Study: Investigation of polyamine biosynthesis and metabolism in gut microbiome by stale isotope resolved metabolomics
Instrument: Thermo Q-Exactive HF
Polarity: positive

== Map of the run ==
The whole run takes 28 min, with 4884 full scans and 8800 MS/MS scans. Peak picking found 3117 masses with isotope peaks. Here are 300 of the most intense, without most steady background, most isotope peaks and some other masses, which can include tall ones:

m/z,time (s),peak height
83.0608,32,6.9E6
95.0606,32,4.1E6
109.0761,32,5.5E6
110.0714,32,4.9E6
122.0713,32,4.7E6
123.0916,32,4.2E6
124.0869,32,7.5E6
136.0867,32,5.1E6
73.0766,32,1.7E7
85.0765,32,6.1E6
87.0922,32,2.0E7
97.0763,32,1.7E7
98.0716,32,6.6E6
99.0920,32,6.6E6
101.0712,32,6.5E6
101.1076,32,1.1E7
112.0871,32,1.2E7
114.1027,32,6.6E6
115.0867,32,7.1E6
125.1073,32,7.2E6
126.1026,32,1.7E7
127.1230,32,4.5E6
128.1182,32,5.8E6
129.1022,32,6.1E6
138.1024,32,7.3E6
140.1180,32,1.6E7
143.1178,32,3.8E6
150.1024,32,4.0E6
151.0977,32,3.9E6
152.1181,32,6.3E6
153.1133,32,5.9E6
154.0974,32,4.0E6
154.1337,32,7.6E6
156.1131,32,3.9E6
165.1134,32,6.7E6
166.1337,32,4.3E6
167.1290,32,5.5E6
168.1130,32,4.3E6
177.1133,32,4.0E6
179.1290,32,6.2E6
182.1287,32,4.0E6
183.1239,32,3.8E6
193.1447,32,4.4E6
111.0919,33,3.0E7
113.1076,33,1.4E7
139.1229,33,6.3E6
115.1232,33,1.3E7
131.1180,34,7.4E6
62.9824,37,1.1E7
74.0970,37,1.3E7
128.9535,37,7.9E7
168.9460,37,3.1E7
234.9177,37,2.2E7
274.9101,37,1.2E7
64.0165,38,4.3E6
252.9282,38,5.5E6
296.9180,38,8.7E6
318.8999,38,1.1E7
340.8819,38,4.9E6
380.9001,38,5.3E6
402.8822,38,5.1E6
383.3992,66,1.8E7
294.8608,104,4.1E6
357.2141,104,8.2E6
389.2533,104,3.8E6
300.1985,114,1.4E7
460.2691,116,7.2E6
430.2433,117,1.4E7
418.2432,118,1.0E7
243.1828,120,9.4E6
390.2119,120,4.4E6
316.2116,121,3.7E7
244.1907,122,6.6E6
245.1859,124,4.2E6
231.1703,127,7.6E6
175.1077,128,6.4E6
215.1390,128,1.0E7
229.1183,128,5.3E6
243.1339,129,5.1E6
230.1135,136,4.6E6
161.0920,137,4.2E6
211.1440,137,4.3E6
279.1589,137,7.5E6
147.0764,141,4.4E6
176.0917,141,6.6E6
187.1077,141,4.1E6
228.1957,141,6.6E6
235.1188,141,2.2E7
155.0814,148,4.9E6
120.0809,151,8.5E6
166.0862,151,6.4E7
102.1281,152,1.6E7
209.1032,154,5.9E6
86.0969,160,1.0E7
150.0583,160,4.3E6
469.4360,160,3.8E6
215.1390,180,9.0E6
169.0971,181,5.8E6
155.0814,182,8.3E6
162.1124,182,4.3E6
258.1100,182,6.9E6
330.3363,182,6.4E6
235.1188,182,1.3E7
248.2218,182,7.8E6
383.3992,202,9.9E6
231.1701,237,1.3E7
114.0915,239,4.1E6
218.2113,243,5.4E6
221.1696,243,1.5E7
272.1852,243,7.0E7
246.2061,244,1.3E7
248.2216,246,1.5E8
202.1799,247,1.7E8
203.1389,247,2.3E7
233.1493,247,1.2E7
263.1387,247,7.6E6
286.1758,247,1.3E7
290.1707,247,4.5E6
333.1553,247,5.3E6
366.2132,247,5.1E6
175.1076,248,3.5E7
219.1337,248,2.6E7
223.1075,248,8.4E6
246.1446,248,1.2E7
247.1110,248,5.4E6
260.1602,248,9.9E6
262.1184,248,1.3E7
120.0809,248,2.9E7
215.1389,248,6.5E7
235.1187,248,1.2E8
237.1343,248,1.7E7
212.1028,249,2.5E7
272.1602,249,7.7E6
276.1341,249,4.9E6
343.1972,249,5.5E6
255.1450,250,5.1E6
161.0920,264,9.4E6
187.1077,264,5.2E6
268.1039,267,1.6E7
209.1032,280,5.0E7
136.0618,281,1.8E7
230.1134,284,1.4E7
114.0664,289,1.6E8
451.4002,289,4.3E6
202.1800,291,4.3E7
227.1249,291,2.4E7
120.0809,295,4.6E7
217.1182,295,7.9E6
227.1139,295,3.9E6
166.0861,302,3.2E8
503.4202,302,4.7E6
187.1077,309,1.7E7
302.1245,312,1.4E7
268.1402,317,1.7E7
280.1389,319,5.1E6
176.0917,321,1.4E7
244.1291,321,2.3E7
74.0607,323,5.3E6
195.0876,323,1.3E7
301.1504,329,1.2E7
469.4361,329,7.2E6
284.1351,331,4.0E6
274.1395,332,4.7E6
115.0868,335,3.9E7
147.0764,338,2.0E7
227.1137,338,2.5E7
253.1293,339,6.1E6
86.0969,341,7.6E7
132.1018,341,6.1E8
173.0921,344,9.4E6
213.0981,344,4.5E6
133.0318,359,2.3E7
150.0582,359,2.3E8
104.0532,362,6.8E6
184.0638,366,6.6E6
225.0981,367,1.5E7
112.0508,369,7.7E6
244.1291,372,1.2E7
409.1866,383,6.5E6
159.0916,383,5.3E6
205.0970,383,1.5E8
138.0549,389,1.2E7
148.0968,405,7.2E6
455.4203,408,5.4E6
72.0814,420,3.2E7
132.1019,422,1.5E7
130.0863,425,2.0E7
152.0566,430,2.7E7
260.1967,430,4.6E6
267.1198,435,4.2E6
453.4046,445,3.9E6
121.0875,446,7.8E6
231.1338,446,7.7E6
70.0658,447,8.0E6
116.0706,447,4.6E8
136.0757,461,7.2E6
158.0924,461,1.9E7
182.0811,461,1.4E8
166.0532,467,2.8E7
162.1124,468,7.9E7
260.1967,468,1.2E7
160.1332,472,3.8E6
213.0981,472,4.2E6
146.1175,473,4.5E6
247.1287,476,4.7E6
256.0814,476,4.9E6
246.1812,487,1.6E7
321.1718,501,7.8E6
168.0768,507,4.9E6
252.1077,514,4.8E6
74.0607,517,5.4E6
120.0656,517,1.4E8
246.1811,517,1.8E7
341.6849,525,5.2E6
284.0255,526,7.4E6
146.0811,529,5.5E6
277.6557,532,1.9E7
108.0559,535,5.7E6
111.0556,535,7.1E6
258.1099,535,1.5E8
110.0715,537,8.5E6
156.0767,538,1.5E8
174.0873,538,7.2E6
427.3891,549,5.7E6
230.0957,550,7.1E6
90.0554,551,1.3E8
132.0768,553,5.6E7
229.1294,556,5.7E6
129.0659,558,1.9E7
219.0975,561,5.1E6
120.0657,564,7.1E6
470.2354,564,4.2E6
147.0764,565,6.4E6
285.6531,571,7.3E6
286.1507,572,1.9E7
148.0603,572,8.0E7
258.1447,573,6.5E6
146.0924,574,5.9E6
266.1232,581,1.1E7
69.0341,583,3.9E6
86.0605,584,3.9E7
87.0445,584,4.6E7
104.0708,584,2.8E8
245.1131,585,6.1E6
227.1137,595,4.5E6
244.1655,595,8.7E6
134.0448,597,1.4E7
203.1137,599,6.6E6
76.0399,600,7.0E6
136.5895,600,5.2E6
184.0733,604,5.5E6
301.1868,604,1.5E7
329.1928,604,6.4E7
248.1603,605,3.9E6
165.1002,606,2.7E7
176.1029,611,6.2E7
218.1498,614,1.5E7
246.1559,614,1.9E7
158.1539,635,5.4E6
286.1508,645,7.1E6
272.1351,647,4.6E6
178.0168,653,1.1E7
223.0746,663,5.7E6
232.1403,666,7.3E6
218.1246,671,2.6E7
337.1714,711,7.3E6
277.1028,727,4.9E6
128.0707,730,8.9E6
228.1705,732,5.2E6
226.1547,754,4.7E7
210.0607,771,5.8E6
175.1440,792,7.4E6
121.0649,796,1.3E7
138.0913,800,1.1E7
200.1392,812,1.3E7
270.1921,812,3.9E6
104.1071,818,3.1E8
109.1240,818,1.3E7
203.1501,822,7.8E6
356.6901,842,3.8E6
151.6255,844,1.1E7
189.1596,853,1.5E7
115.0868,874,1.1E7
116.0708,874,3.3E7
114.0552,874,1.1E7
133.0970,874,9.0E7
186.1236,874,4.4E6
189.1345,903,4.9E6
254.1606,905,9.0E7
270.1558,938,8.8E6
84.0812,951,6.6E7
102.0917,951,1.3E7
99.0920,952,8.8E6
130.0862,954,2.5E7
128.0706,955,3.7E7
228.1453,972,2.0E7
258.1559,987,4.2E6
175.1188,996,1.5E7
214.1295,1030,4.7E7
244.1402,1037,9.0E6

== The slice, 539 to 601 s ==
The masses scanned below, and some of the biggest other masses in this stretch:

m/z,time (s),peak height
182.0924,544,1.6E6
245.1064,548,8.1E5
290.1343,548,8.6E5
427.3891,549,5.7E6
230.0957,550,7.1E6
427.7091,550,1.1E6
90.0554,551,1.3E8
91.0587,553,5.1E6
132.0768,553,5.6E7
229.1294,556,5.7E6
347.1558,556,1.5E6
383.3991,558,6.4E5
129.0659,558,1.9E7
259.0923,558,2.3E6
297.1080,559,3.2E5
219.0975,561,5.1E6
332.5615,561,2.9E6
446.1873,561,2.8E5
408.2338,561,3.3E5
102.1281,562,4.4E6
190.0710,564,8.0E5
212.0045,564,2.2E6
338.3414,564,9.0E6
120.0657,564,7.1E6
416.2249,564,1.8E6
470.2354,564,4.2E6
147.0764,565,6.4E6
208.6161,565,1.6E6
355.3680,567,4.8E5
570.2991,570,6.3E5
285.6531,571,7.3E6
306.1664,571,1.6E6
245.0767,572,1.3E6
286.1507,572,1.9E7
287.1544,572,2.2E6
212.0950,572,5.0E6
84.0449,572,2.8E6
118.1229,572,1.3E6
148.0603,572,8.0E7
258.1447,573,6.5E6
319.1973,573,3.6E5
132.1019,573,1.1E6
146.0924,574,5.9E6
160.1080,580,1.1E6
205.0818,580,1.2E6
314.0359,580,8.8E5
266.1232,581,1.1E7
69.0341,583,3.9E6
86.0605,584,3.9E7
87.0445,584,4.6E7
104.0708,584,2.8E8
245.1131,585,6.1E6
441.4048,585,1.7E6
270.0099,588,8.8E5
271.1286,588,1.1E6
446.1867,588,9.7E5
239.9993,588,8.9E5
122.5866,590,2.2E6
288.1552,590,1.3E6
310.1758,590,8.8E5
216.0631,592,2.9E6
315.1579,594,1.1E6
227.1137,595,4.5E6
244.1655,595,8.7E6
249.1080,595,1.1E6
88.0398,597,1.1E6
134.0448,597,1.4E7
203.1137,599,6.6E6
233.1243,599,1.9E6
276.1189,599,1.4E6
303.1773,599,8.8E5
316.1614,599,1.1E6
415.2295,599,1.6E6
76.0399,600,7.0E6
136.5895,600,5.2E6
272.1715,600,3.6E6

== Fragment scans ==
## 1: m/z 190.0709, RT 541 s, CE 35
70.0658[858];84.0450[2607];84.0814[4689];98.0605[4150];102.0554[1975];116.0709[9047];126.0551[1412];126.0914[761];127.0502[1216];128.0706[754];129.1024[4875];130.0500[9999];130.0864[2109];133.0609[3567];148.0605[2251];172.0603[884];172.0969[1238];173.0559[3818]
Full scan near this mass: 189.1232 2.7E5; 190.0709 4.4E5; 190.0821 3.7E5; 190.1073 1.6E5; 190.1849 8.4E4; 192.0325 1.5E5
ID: Likely formula C7H11NO5 ([M+H]+, ion C7H12NO5+). Likely class: Carboxylic acids and derivatives.
Possible structures for C7H11NO5 [M+H]+ (probability):
  N-acetyl-dl-glutamic acid, CC(=O)NC(CCC(=O)O)C(=O)O (0.44)
  other (0.56)
Peak assignments:
  m/z 70.0658 C4H8N+
  m/z 84.0450 C4H6NO+
  m/z 84.0814 C5H10N+
  m/z 98.0605 C5H8NO+ (loss of C2H4O4)
  m/z 102.0554 C4H8NO2+ (loss of C3H4O3)
  m/z 116.0709 C5H10NO2+ (loss of C2H2O3)
  m/z 126.0551 C6H8NO2+ (loss of CH2O2 + H2O)
  m/z 128.0706 C6H10NO2+ (loss of CH2O3)
  m/z 130.0500 C5H8NO3+ (loss of C2H4O2)
  m/z 148.0605 C5H10NO4+ (loss of C2H2O)
  m/z 172.0603 C7H10NO4+ (loss of H2O)

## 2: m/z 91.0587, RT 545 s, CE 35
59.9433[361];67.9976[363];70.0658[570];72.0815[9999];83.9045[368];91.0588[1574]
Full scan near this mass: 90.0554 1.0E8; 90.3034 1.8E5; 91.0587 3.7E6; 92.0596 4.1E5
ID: No confident formula. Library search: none.

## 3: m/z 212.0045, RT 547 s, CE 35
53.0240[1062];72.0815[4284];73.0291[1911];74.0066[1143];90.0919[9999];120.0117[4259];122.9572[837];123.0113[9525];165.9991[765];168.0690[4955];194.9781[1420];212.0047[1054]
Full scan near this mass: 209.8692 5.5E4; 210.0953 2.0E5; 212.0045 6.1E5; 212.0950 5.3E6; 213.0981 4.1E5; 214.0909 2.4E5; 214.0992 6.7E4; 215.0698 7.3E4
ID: Best ion formula, uncertain: C5H10NO4S2+. The spectrum may be mixed.
Peak assignments:
  m/z 72.0815 C4H10N+
  m/z 73.0291 C3H5O2+
  m/z 74.0066 C2H4NS+
  m/z 120.0117 C3H6NO2S+ (loss of C2H4O2S)
  m/z 122.9572 C2H3O2S2+ (loss of C3H7NO2)
  m/z 123.0113 C3H7O3S+ (loss of C2H3NOS)
  m/z 165.9991 C4H8NO2S2+ (loss of CH2O2)
  m/z 194.9781 C5H7O4S2+ (loss of NH3)
  m/z 212.0047 C5H10NO4S2+ precursor

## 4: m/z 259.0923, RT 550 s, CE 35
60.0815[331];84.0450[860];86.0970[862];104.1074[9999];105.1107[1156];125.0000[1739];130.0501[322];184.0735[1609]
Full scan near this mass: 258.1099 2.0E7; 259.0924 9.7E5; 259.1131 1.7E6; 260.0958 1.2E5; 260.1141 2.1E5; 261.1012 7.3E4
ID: Ion formula C10H15N2O6+; adduct and structure open. The spectrum may be mixed.

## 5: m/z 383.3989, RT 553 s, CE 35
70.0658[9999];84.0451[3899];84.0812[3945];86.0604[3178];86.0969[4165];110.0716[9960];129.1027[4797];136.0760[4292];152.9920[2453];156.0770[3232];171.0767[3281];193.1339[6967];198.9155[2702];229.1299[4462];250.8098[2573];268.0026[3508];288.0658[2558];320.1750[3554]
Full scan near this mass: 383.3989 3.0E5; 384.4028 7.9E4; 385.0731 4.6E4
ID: Best ion formula, uncertain: C24H51N2O+. Another ion of the same compound would help confirm this.

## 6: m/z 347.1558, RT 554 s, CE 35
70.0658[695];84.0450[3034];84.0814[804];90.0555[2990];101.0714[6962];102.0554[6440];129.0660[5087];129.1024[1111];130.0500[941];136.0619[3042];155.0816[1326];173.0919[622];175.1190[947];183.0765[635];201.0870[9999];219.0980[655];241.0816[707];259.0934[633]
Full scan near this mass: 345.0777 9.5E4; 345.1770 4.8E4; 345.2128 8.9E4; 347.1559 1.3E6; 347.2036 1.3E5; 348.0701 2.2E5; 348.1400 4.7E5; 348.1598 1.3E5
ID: Likely formula C13H22N4O7 ([M+H]+, ion C13H23N4O7+).
Peak assignments:
  m/z 70.0658 C4H8N+
  m/z 84.0450 C4H6NO+
  m/z 84.0814 C5H10N+
  m/z 90.0555 C3H8NO2+
  m/z 101.0714 C4H9N2O+
  m/z 102.0554 C4H8NO2+
  m/z 129.0660 C5H9N2O2+
  m/z 129.1024 C6H13N2O+
  m/z 130.0500 C5H8NO3+
  m/z 155.0816 C7H11N2O2+
  m/z 173.0919 C7H13N2O3+
  m/z 175.1190 C6H15N4O2+
  m/z 183.0765 C8H11N2O3+
  m/z 201.0870 C8H13N2O4+
  m/z 219.0980 C8H15N2O5+
  m/z 241.0816 C10H13N2O5+
  m/z 259.0934 C10H15N2O6+ (loss of C3H8N2O)

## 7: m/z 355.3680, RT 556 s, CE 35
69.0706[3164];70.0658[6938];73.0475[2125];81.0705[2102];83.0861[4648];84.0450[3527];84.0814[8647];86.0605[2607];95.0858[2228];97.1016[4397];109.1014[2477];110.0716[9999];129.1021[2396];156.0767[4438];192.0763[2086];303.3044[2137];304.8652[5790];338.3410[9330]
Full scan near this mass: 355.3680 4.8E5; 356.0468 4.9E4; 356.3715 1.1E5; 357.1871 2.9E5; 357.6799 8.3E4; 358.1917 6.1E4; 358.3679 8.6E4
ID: Best ion formula, uncertain: C22H47N2O+. A better scan would help confirm this.

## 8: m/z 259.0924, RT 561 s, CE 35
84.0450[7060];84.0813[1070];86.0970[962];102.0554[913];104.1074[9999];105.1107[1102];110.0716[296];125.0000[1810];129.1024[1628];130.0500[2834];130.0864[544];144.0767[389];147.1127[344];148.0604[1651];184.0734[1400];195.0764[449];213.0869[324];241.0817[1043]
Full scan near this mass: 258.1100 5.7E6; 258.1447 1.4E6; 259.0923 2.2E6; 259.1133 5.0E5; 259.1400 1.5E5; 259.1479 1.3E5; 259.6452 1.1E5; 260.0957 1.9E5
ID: Ion formula C10H15N2O6+; adduct and structure open.
Possible structures (probability):
  PyroGlu-Glu, O=C(O)CCC(NC(=O)C1CCC(=O)N1)C(=O)O as [M+H]+ (0.18)
  Glu-glu, NC(CCC(=O)O)C(=O)NC(CCC(=O)O)C(=O)O as [M+H-H2O]+ (0.06)
  O=C(O)CCC1N=C(O)C(CCC(=O)O)N=C1O as [M+H]+ (0.05)
  other (0.71)
Peak assignments:
  m/z 84.0450 C4H6NO+
  m/z 84.0813 C5H10N+
  m/z 86.0970 C5H12N+
  m/z 102.0554 C4H8NO2+
  m/z 129.1024 C6H13N2O+
  m/z 130.0500 C5H8NO3+
  m/z 130.0864 C6H12NO2+
  m/z 148.0604 C5H10NO4+
  m/z 195.0764 C9H11N2O3+ (loss of CH2O2 + H2O)
  m/z 241.0817 C10H13N2O5+ (loss of H2O)

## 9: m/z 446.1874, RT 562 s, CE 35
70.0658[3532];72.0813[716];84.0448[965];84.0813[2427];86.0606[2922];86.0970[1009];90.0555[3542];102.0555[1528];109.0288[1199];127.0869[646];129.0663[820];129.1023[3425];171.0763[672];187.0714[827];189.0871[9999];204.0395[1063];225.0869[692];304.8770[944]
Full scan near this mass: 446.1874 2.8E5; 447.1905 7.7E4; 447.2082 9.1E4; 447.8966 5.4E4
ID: Fragments with one fitting formula: 129.1023 C6H13N2O+, 129.0663 C5H9N2O2+, 127.0869 C6H11N2O+, 109.0288 C6H5O2+, 102.0555 C4H8NO2+, 90.0555 C3H8NO2+, 86.0970 C5H12N+, 86.0606 C4H8NO+, 84.0813 C5H10N+, 84.0448 C4H6NO+, 72.0813 C4H10N+. Often a marker: 84.0813 (lysine or pipecolate immonium); isomers are possible. No confident formula. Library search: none.

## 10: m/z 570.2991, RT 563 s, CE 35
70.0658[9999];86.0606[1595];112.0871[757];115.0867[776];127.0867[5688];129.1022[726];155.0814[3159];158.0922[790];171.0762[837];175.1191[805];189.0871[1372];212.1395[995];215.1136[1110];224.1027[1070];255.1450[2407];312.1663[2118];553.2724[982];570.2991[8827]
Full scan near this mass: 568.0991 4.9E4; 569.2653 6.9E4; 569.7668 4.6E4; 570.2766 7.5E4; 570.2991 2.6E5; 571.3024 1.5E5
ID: Fragments with one fitting formula: 155.0814 C7H11N2O2+, 129.1022 C6H13N2O+, 127.0867 C6H11N2O+, 115.0867 C5H11N2O+, 112.0871 C5H10N3+, 86.0606 C4H8NO+, 70.0658 C4H8N+. Often a marker: 70.0658 (proline immonium); isomers are possible. No confident formula. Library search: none.

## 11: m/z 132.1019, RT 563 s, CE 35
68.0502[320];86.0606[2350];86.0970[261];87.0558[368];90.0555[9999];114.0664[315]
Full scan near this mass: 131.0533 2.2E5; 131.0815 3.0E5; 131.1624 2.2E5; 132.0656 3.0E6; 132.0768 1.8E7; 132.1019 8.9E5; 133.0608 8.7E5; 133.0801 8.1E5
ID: Ion formula C6H14NO2+; adduct and structure open. May be an in-source fragment.
Peak assignments:
  m/z 86.0606 C4H8NO+ (loss of C2H6O)
  m/z 90.0555 C3H8NO2+ (loss of C3H6)

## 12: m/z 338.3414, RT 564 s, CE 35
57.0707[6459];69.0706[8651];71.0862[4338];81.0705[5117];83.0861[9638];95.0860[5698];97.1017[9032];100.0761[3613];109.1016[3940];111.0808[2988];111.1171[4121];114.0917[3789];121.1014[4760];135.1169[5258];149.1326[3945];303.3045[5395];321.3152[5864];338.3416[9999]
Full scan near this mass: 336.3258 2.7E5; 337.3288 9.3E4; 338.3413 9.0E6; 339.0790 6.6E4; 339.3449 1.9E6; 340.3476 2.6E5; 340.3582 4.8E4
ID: Ion formula C22H44NO+; adduct and structure open.
Peak assignments:
  m/z 57.0707 C4H9+
  m/z 69.0706 C5H9+
  m/z 71.0862 C5H11+
  m/z 81.0705 C6H9+
  m/z 83.0861 C6H11+
  m/z 95.0860 C7H11+
  m/z 97.1017 C7H13+
  m/z 100.0761 C5H10NO+
  m/z 109.1016 C8H13+
  m/z 111.0808 C7H11O+
  m/z 111.1171 C8H15+
  m/z 114.0917 C6H12NO+
  m/z 121.1014 C9H13+
  m/z 135.1169 C10H15+
  m/z 149.1326 C11H17+
  m/z 303.3045 C22H39+ (loss of H2O + NH3)
  m/z 321.3152 C22H41O+ (loss of NH3)
  m/z 338.3416 C22H44NO+ precursor

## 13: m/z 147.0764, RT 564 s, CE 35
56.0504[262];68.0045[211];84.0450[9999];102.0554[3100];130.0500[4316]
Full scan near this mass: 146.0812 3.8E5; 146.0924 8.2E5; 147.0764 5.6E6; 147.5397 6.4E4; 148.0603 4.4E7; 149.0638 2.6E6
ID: Ion formula C5H11N2O3+; adduct and structure open. Likely class: Carboxylic acids and derivatives. May be an in-source fragment.
Peak assignments:
  m/z 84.0450 C4H6NO+ (loss of CH5NO2)
  m/z 102.0554 C4H8NO2+ (loss of CH3NO)
  m/z 130.0500 C5H8NO3+ (loss of NH3)

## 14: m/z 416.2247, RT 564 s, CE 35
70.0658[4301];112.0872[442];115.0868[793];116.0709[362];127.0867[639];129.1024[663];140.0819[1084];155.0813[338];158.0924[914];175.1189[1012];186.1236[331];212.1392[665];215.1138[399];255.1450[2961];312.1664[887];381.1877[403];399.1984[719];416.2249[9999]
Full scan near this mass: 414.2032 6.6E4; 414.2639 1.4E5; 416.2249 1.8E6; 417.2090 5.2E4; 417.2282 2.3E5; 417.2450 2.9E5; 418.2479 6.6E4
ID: Likely formula C16H29N7O6 ([M+H]+, ion C16H30N7O6+). Likely class: Polypeptides.
Peak assignments:
  m/z 70.0658 C4H8N+
  m/z 112.0872 C5H10N3+
  m/z 115.0868 C5H11N2O+
  m/z 116.0709 C5H10NO2+
  m/z 127.0867 C6H11N2O+
  m/z 129.1024 C6H13N2O+
  m/z 140.0819 C6H10N3O+
  m/z 155.0813 C7H11N2O2+
  m/z 158.0924 C6H12N3O2+
  m/z 175.1189 C6H15N4O2+
  m/z 186.1236 C8H16N3O2+
  m/z 212.1392 C10H18N3O2+
  m/z 215.1138 C8H15N4O3+
  m/z 255.1450 C11H19N4O3+
  m/z 312.1664 C13H22N5O4+
  m/z 399.1984 C16H27N6O6+ (loss of NH3)
  m/z 416.2249 C16H30N7O6+ precursor

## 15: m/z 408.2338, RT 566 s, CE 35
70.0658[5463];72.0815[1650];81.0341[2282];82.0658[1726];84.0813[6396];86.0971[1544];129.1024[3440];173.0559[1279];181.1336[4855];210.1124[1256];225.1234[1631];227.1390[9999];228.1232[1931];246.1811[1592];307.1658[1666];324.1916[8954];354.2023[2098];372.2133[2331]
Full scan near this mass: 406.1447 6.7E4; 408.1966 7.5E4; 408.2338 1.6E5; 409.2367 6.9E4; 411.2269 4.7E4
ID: Likely formula C17H33N3O8 ([M+H]+, ion C17H34N3O8+).
Possible structures for C17H33N3O8 [M+H]+ (probability):
  CC(C)C(NC(=O)C(N)CCCCNCC(=O)C(O)C(O)C(O)CO)C(=O)O (in silico) (0.13)
  other (0.87)
Peak assignments:
  m/z 70.0658 C4H8N+
  m/z 72.0815 C4H10N+
  m/z 81.0341 C5H5O+
  m/z 82.0658 C5H8N+
  m/z 84.0813 C5H10N+
  m/z 86.0971 C5H12N+
  m/z 129.1024 C6H13N2O+
  m/z 173.0559 C6H9N2O4+
  m/z 181.1336 C10H17N2O+
  m/z 210.1124 C11H16NO3+
  m/z 227.1390 C11H19N2O3+
  m/z 228.1232 C11H18NO4+
  m/z 246.1811 C11H24N3O3+
  m/z 307.1658 C16H23N2O4+
  m/z 324.1916 C16H26N3O4+
  m/z 354.2023 C17H28N3O5+ (loss of 3 H2O)
  m/z 372.2133 C17H30N3O6+ (loss of 2 H2O)

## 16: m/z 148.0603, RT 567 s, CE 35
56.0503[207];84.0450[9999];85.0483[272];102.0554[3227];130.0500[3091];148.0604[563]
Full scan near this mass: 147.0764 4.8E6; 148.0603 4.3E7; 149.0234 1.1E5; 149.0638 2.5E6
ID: [M+H]+ of glutamic acid (C5H9NO4); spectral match. NC(CCC(=O)O)C(=O)O.
Peak assignments:
  m/z 56.0503 C3H6N+ (loss of C2H4O4)
  m/z 84.0450 C4H6NO+ (loss of CH2O2 + H2O)
  m/z 102.0554 C4H8NO2+ (loss of CH2O2)
  m/z 130.0500 C5H8NO3+ (loss of H2O)
  m/z 148.0604 C5H10NO4+ precursor

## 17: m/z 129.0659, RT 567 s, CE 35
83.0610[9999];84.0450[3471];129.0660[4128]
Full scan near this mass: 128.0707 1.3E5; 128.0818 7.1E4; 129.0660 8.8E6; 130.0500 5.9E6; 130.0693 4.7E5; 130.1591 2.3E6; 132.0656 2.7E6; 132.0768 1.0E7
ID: Ion formula C5H9N2O2+; adduct and structure open.
Peak assignments:
  m/z 83.0610 C4H7N2+ (loss of CH2O2)
  m/z 84.0450 C4H6NO+ (loss of CH3NO)
  m/z 129.0660 C5H9N2O2+ precursor

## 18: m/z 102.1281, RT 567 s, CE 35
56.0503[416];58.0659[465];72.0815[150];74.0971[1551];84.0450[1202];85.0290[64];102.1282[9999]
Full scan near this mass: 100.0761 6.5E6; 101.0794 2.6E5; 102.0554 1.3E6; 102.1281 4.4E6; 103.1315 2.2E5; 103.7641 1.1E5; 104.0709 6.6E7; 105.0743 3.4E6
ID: Likely formula C6H15N ([M+H]+, ion C6H16N+).
Possible structures for C6H15N [M+H]+ (probability):
  Triethylamine, CCN(CC)CC (0.46)
  other (0.54)
Peak assignments:
  m/z 58.0659 C3H8N+ (loss of C3H8)
  m/z 72.0815 C4H10N+ (loss of C2H6)
  m/z 74.0971 C4H12N+ (loss of C2H4)
  m/z 102.1282 C6H16N+ precursor

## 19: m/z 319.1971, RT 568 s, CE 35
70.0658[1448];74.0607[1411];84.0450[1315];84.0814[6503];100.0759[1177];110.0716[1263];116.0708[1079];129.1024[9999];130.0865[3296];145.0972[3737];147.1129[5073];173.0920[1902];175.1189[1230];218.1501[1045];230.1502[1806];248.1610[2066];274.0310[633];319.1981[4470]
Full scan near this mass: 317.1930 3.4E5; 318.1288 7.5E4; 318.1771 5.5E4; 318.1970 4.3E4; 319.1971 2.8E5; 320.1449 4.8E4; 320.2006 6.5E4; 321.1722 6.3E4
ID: Likely formula C13H26N4O5 ([M+H]+, ion C13H27N4O5+). Likely class: Polypeptides.
Possible structures for C13H26N4O5 [M+H]+ (probability):
  threonylalanyllysine, CC(NC(=O)C(N)C(C)O)C(=O)NC(CCCCN)C(=O)O (0.42)
  other (0.58)
Peak assignments:
  m/z 70.0658 C4H8N+
  m/z 74.0607 C3H8NO+
  m/z 84.0450 C4H6NO+
  m/z 84.0814 C5H10N+
  m/z 100.0759 C5H10NO+
  m/z 110.0716 C5H8N3+
  m/z 116.0708 C5H10NO2+
  m/z 129.1024 C6H13N2O+
  m/z 130.0865 C6H12NO2+
  m/z 145.0972 C6H13N2O2+
  m/z 147.1129 C6H15N2O2+
  m/z 173.0920 C7H13N2O3+
  m/z 175.1189 C6H15N4O2+
  m/z 218.1501 C9H20N3O3+
  m/z 230.1502 C10H20N3O3+ (loss of C3H7NO2)
  m/z 248.1610 C10H22N3O4+ (loss of C3H5NO)
  m/z 319.1981 C13H27N4O5+ precursor

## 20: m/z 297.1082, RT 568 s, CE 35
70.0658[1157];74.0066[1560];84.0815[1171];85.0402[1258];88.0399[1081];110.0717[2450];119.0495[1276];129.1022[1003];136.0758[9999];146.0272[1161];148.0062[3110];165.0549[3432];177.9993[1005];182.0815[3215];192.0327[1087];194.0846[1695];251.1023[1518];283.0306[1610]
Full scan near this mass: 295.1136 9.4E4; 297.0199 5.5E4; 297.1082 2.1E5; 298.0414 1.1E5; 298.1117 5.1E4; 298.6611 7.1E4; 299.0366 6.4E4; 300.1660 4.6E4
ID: Likely formula C13H16N2O6 ([M+H]+, ion C13H17N2O6+).
Possible structures for C13H16N2O6 [M+H]+ (probability):
  Aspartyltyrosine, NC(CC(=O)O)C(=O)NC(Cc1ccc(O)cc1)C(=O)O (0.21)
  NC(CC(=O)NC(Cc1ccc(O)cc1)C(=O)O)C(=O)O (0.09)
  other (0.70)
Peak assignments:
  m/z 70.0658 C4H8N+
  m/z 84.0815 C5H10N+
  m/z 85.0402 C3H5N2O+
  m/z 88.0399 C3H6NO2+
  m/z 119.0495 C8H7O+
  m/z 129.1022 C6H13N2O+
  m/z 136.0758 C8H10NO+
  m/z 165.0549 C9H9O3+
  m/z 182.0815 C9H12NO3+
  m/z 251.1023 C12H15N2O4+ (loss of CH2O2)

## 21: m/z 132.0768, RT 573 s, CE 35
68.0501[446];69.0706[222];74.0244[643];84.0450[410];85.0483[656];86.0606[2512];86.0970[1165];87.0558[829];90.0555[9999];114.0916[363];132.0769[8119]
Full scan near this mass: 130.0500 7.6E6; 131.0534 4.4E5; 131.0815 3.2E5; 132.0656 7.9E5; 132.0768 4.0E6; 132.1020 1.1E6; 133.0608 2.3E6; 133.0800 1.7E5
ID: [M+H]+ of C4H9N3O2. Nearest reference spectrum Creatine, C(C(=O)O)N(C)C(=N)N; the fit is partial, so an isomer is as likely.
Peak assignments:
  m/z 87.0558 C3H7N2O+ (loss of CH3NO)
  m/z 90.0555 C3H8NO2+ (loss of CH2N2)
  m/z 132.0769 C4H10N3O2+ precursor

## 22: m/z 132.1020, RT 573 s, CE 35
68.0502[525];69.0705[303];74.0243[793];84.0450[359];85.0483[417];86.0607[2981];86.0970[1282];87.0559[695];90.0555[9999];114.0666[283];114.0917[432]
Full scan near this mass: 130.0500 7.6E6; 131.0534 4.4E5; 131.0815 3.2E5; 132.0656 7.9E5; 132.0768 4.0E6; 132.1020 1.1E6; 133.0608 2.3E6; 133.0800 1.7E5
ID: Ion formula C6H14NO2+; adduct and structure open. May be an in-source fragment.
Peak assignments:
  m/z 68.0502 C4H6N+
  m/z 74.0243 C2H4NO2+ (loss of C4H10)
  m/z 86.0607 C4H8NO+ (loss of C2H6O)
  m/z 86.0970 C5H12N+ (loss of CH2O2)
  m/z 90.0555 C3H8NO2+ (loss of C3H6)
  m/z 114.0917 C6H12NO+ (loss of H2O)

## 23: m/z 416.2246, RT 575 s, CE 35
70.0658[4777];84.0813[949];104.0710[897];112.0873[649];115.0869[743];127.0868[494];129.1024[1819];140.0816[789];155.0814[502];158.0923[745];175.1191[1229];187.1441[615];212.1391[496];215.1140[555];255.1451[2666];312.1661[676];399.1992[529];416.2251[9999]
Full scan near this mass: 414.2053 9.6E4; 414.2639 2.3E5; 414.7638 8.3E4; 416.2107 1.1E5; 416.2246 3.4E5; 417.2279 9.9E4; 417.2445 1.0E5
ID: Likely formula C16H29N7O6 ([M+H]+, ion C16H30N7O6+).
Peak assignments:
  m/z 70.0658 C4H8N+
  m/z 84.0813 C5H10N+
  m/z 104.0710 C4H10NO2+
  m/z 112.0873 C5H10N3+
  m/z 115.0869 C5H11N2O+
  m/z 127.0868 C6H11N2O+
  m/z 129.1024 C6H13N2O+
  m/z 140.0816 C6H10N3O+
  m/z 155.0814 C7H11N2O2+
  m/z 158.0923 C6H12N3O2+
  m/z 175.1191 C6H15N4O2+
  m/z 187.1441 C9H19N2O2+
  m/z 212.1391 C10H18N3O2+
  m/z 215.1140 C8H15N4O3+
  m/z 255.1451 C11H19N4O3+
  m/z 399.1992 C16H27N6O6+ (loss of NH3)
  m/z 416.2251 C16H30N7O6+ precursor

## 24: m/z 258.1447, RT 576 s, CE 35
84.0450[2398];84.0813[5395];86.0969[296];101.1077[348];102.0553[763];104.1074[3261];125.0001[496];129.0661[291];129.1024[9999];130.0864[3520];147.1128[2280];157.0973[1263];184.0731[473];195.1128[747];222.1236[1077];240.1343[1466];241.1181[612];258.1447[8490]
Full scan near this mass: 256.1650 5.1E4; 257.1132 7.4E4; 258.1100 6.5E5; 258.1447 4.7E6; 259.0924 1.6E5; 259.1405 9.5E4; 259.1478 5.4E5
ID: Ion formula C11H20N3O4+; adduct and structure open.
Peak assignments:
  m/z 84.0450 C4H6NO+
  m/z 84.0813 C5H10N+
  m/z 102.0553 C4H8NO2+
  m/z 104.1074 C5H14NO+
  m/z 129.1024 C6H13N2O+
  m/z 130.0864 C6H12NO2+
  m/z 147.1128 C6H15N2O2+
  m/z 157.0973 C7H13N2O2+
  m/z 195.1128 C10H15N2O2+ (loss of CH5NO2)
  m/z 222.1236 C11H16N3O2+ (loss of 2 H2O)
  m/z 240.1343 C11H18N3O3+ (loss of H2O)
  m/z 241.1181 C11H17N2O4+ (loss of NH3)
  m/z 258.1447 C11H20N3O4+ precursor

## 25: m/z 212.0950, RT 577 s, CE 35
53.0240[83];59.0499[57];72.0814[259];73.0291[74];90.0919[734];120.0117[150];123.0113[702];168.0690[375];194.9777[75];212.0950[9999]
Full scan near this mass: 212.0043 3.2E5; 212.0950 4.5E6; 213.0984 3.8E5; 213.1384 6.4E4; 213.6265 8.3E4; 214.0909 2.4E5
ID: Ion formula C7H18NO4S+; adduct and structure open.
Peak assignments:
  m/z 59.0499 C3H7O+
  m/z 72.0814 C4H10N+
  m/z 73.0291 C3H5O2+
  m/z 90.0919 C4H12NO+
  m/z 123.0113 C3H7O3S+ (loss of C4H11NO)
  m/z 168.0690 C5H14NO3S+ (loss of C2H4O)
  m/z 212.0950 C7H18NO4S+ precursor

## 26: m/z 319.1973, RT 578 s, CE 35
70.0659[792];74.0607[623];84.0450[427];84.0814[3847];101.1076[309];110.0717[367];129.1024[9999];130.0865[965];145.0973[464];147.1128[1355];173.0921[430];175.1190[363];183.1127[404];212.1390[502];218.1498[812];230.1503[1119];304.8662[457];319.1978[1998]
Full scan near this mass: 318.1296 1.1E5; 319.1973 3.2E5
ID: Likely formula C13H26N4O5 ([M+H]+, ion C13H27N4O5+).
Possible structures for C13H26N4O5 [M+H]+ (probability):
  threonylalanyllysine, CC(NC(=O)C(N)C(C)O)C(=O)NC(CCCCN)C(=O)O (0.42)
  other (0.58)
Peak assignments:
  m/z 70.0659 C4H8N+
  m/z 74.0607 C3H8NO+
  m/z 84.0450 C4H6NO+
  m/z 84.0814 C5H10N+
  m/z 129.1024 C6H13N2O+
  m/z 130.0865 C6H12NO2+
  m/z 145.0973 C6H13N2O2+
  m/z 147.1128 C6H15N2O2+
  m/z 173.0921 C7H13N2O3+
  m/z 183.1127 C9H15N2O2+
  m/z 212.1390 C10H18N3O2+
  m/z 218.1498 C9H20N3O3+
  m/z 230.1503 C10H20N3O3+ (loss of C3H7NO2)
  m/z 319.1978 C13H27N4O5+ precursor

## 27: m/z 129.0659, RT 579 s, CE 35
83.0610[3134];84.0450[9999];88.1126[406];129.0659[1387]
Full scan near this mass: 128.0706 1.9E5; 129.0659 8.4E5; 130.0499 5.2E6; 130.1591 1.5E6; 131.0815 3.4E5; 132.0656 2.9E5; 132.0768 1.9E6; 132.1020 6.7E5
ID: Ion formula C5H9N2O2+; adduct and structure open.
Peak assignments:
  m/z 83.0610 C4H7N2+ (loss of CH2O2)
  m/z 84.0450 C4H6NO+ (loss of CH3NO)
  m/z 129.0659 C5H9N2O2+ precursor

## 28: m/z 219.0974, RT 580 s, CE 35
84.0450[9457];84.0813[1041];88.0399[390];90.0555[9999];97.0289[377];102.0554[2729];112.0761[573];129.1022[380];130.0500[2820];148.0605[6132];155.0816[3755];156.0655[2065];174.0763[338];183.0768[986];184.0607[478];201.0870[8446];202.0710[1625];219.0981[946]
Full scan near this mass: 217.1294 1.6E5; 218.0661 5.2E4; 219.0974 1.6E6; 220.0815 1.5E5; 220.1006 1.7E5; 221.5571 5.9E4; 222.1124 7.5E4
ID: Level 3: related to the [M+H]+ ion of Glu-Thr, CC(O)C(NC(=O)C(N)CCC(=O)O)C(=O)O, with -CH2O (-30.0106 Da). Formula C8H14N2O5, [M+H]+. The formula is firmer than the structure.
Peak assignments:
  m/z 84.0450 C4H6NO+
  m/z 90.0555 C3H8NO2+
  m/z 102.0554 C4H8NO2+
  m/z 130.0500 C5H8NO3+ (loss of C3H7NO2)
  m/z 155.0816 C7H11N2O2+ (loss of CH2O2 + H2O)
  m/z 183.0768 C8H11N2O3+ (loss of 2 H2O)
  m/z 201.0870 C8H13N2O4+ (loss of H2O)
  m/z 219.0981 C8H15N2O5+ precursor

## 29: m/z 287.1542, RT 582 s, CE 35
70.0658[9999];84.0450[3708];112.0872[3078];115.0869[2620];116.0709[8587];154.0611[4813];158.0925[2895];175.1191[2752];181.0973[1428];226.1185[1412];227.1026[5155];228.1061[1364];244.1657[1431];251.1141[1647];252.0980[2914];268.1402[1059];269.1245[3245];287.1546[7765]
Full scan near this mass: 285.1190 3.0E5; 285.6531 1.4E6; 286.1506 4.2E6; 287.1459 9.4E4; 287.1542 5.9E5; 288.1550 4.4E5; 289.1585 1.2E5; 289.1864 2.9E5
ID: Likely formula C11H19N5O4 ([M+H]+, ion C11H20N5O4+). What was isolated is the M+1 isotope of that ion.

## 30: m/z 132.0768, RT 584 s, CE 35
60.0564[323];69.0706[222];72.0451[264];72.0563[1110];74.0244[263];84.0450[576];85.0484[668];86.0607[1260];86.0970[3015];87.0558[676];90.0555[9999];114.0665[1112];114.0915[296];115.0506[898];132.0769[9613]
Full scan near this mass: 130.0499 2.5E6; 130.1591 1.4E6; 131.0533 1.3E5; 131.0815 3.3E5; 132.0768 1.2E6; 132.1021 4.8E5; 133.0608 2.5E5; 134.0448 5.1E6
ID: Likely Creatine, CN(CC(=O)O)C(=N)N (C4H9N3O2, [M+H]+). Likely class: Carboxylic acids and derivatives.
Possible structures for C4H9N3O2 [M+H]+ (probability):
  Creatine, CN(CC(=O)O)C(=N)N (0.86)
  other (0.14)
Peak assignments:
  m/z 87.0558 C3H7N2O+ (loss of CH3NO)
  m/z 90.0555 C3H8NO2+ (loss of CH2N2)
  m/z 114.0665 C4H8N3O+ (loss of H2O)
  m/z 115.0506 C4H7N2O2+ (loss of NH3)
  m/z 132.0769 C4H10N3O2+ precursor

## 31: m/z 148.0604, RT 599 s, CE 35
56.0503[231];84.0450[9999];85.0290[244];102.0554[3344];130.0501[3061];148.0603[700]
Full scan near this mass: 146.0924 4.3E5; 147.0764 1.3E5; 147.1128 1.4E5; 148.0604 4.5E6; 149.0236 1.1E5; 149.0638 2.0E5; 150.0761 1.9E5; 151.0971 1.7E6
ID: [M+H]+ of glutamic acid (C5H9NO4); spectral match. NC(CCC(=O)O)C(=O)O.
Peak assignments:
  m/z 56.0503 C3H6N+ (loss of C2H4O4)
  m/z 84.0450 C4H6NO+ (loss of CH2O2 + H2O)
  m/z 85.0290 C4H5O2+ (loss of CH5NO2)
  m/z 102.0554 C4H8NO2+ (loss of CH2O2)
  m/z 130.0501 C5H8NO3+ (loss of H2O)
  m/z 148.0603 C5H10NO4+ precursor

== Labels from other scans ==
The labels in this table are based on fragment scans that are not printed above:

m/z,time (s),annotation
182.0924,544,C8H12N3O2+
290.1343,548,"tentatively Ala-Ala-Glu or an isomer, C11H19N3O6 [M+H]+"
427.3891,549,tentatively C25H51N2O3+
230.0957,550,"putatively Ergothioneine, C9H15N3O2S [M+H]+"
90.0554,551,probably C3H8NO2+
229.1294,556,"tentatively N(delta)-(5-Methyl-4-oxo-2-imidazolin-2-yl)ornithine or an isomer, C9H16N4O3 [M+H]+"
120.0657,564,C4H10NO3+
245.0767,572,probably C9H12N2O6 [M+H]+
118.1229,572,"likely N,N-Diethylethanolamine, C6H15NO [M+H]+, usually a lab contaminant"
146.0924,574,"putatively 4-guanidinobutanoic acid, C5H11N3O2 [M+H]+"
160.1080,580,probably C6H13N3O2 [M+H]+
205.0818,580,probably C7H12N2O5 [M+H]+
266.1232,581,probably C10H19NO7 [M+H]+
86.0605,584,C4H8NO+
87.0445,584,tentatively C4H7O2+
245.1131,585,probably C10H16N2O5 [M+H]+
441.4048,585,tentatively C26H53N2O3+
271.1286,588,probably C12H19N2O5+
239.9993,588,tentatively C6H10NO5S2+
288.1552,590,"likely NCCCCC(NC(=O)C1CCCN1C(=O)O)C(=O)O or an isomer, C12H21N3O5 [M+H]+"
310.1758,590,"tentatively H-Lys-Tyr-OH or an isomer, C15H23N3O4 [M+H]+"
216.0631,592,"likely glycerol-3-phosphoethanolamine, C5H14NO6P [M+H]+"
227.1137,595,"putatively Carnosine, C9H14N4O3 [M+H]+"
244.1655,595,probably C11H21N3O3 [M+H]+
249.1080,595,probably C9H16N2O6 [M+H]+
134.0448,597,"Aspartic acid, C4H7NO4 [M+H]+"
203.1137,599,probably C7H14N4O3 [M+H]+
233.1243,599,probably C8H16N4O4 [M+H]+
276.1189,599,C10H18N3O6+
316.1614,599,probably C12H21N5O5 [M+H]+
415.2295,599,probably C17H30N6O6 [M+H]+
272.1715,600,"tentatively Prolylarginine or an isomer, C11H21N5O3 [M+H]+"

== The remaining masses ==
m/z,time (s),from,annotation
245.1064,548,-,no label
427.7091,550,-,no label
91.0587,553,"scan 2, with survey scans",probably an isotope peak of 90.0554
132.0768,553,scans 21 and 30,"likely Creatine, C4H9N3O2 [M+H]+"
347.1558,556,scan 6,probably C13H22N4O7 [M+H]+
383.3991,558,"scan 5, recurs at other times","tentatively C24H51N2O+ (perhaps background, or a peak's tail)"
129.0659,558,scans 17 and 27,C5H9N2O2+
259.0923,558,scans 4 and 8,probably C10H15N2O6+ (the spectrum may be mixed)
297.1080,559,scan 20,probably C13H16N2O6 [M+H]+
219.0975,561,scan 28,probably C8H14N2O5 [M+H]+
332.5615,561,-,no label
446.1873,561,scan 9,no label
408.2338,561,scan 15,probably C17H33N3O8 [M+H]+
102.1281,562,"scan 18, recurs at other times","probably C6H15N [M+H]+ (perhaps background, or a peak's tail)"
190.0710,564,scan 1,probably C7H11NO5 [M+H]+
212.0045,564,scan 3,tentatively C5H10NO4S2+ (the spectrum may be mixed)
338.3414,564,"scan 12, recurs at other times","C22H44NO+ (perhaps background, or a peak's tail)"
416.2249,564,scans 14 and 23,probably C16H29N7O6 [M+H]+
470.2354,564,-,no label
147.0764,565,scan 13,C5H11N2O3+
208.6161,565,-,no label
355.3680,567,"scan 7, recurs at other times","tentatively C22H47N2O+ (perhaps background, or a peak's tail)"
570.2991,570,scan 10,no label
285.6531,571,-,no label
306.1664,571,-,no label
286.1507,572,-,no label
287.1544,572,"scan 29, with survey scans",probably an isotope peak of 286.1507
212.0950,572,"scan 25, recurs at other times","C7H18NO4S+ (perhaps background, or a peak's tail)"
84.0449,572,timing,probably an in-source fragment of the molecule that gives 148.0603 (putatively glutamic acid)
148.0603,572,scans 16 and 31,"putatively glutamic acid, C5H9NO4 [M+H]+"
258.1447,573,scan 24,C11H20N3O4+
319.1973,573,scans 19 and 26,probably C13H26N4O5 [M+H]+
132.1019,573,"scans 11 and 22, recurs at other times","C6H14NO2+ (perhaps background, or a peak's tail)"
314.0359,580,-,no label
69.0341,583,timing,probably [M+H-H2O]+ of the molecule that gives 87.0445 (tentatively C4H6O2)
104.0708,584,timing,probably [M+NH4]+ of the molecule that gives 87.0445 (tentatively C4H6O2)
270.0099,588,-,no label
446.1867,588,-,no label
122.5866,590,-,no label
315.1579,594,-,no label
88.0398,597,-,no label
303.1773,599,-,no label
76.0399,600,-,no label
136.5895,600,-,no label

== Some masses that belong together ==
- At 572 s, 2 masses probably come from one molecule, putatively glutamic acid (C5H9NO4): 148.0603 [M+H]+ and 84.0449 fragment.
- At 584 s, 3 masses probably come from one molecule, C4H6O2: 87.0445 [M+H]+, 104.0708 [M+NH4]+ and 69.0341 [M+H-H2O]+.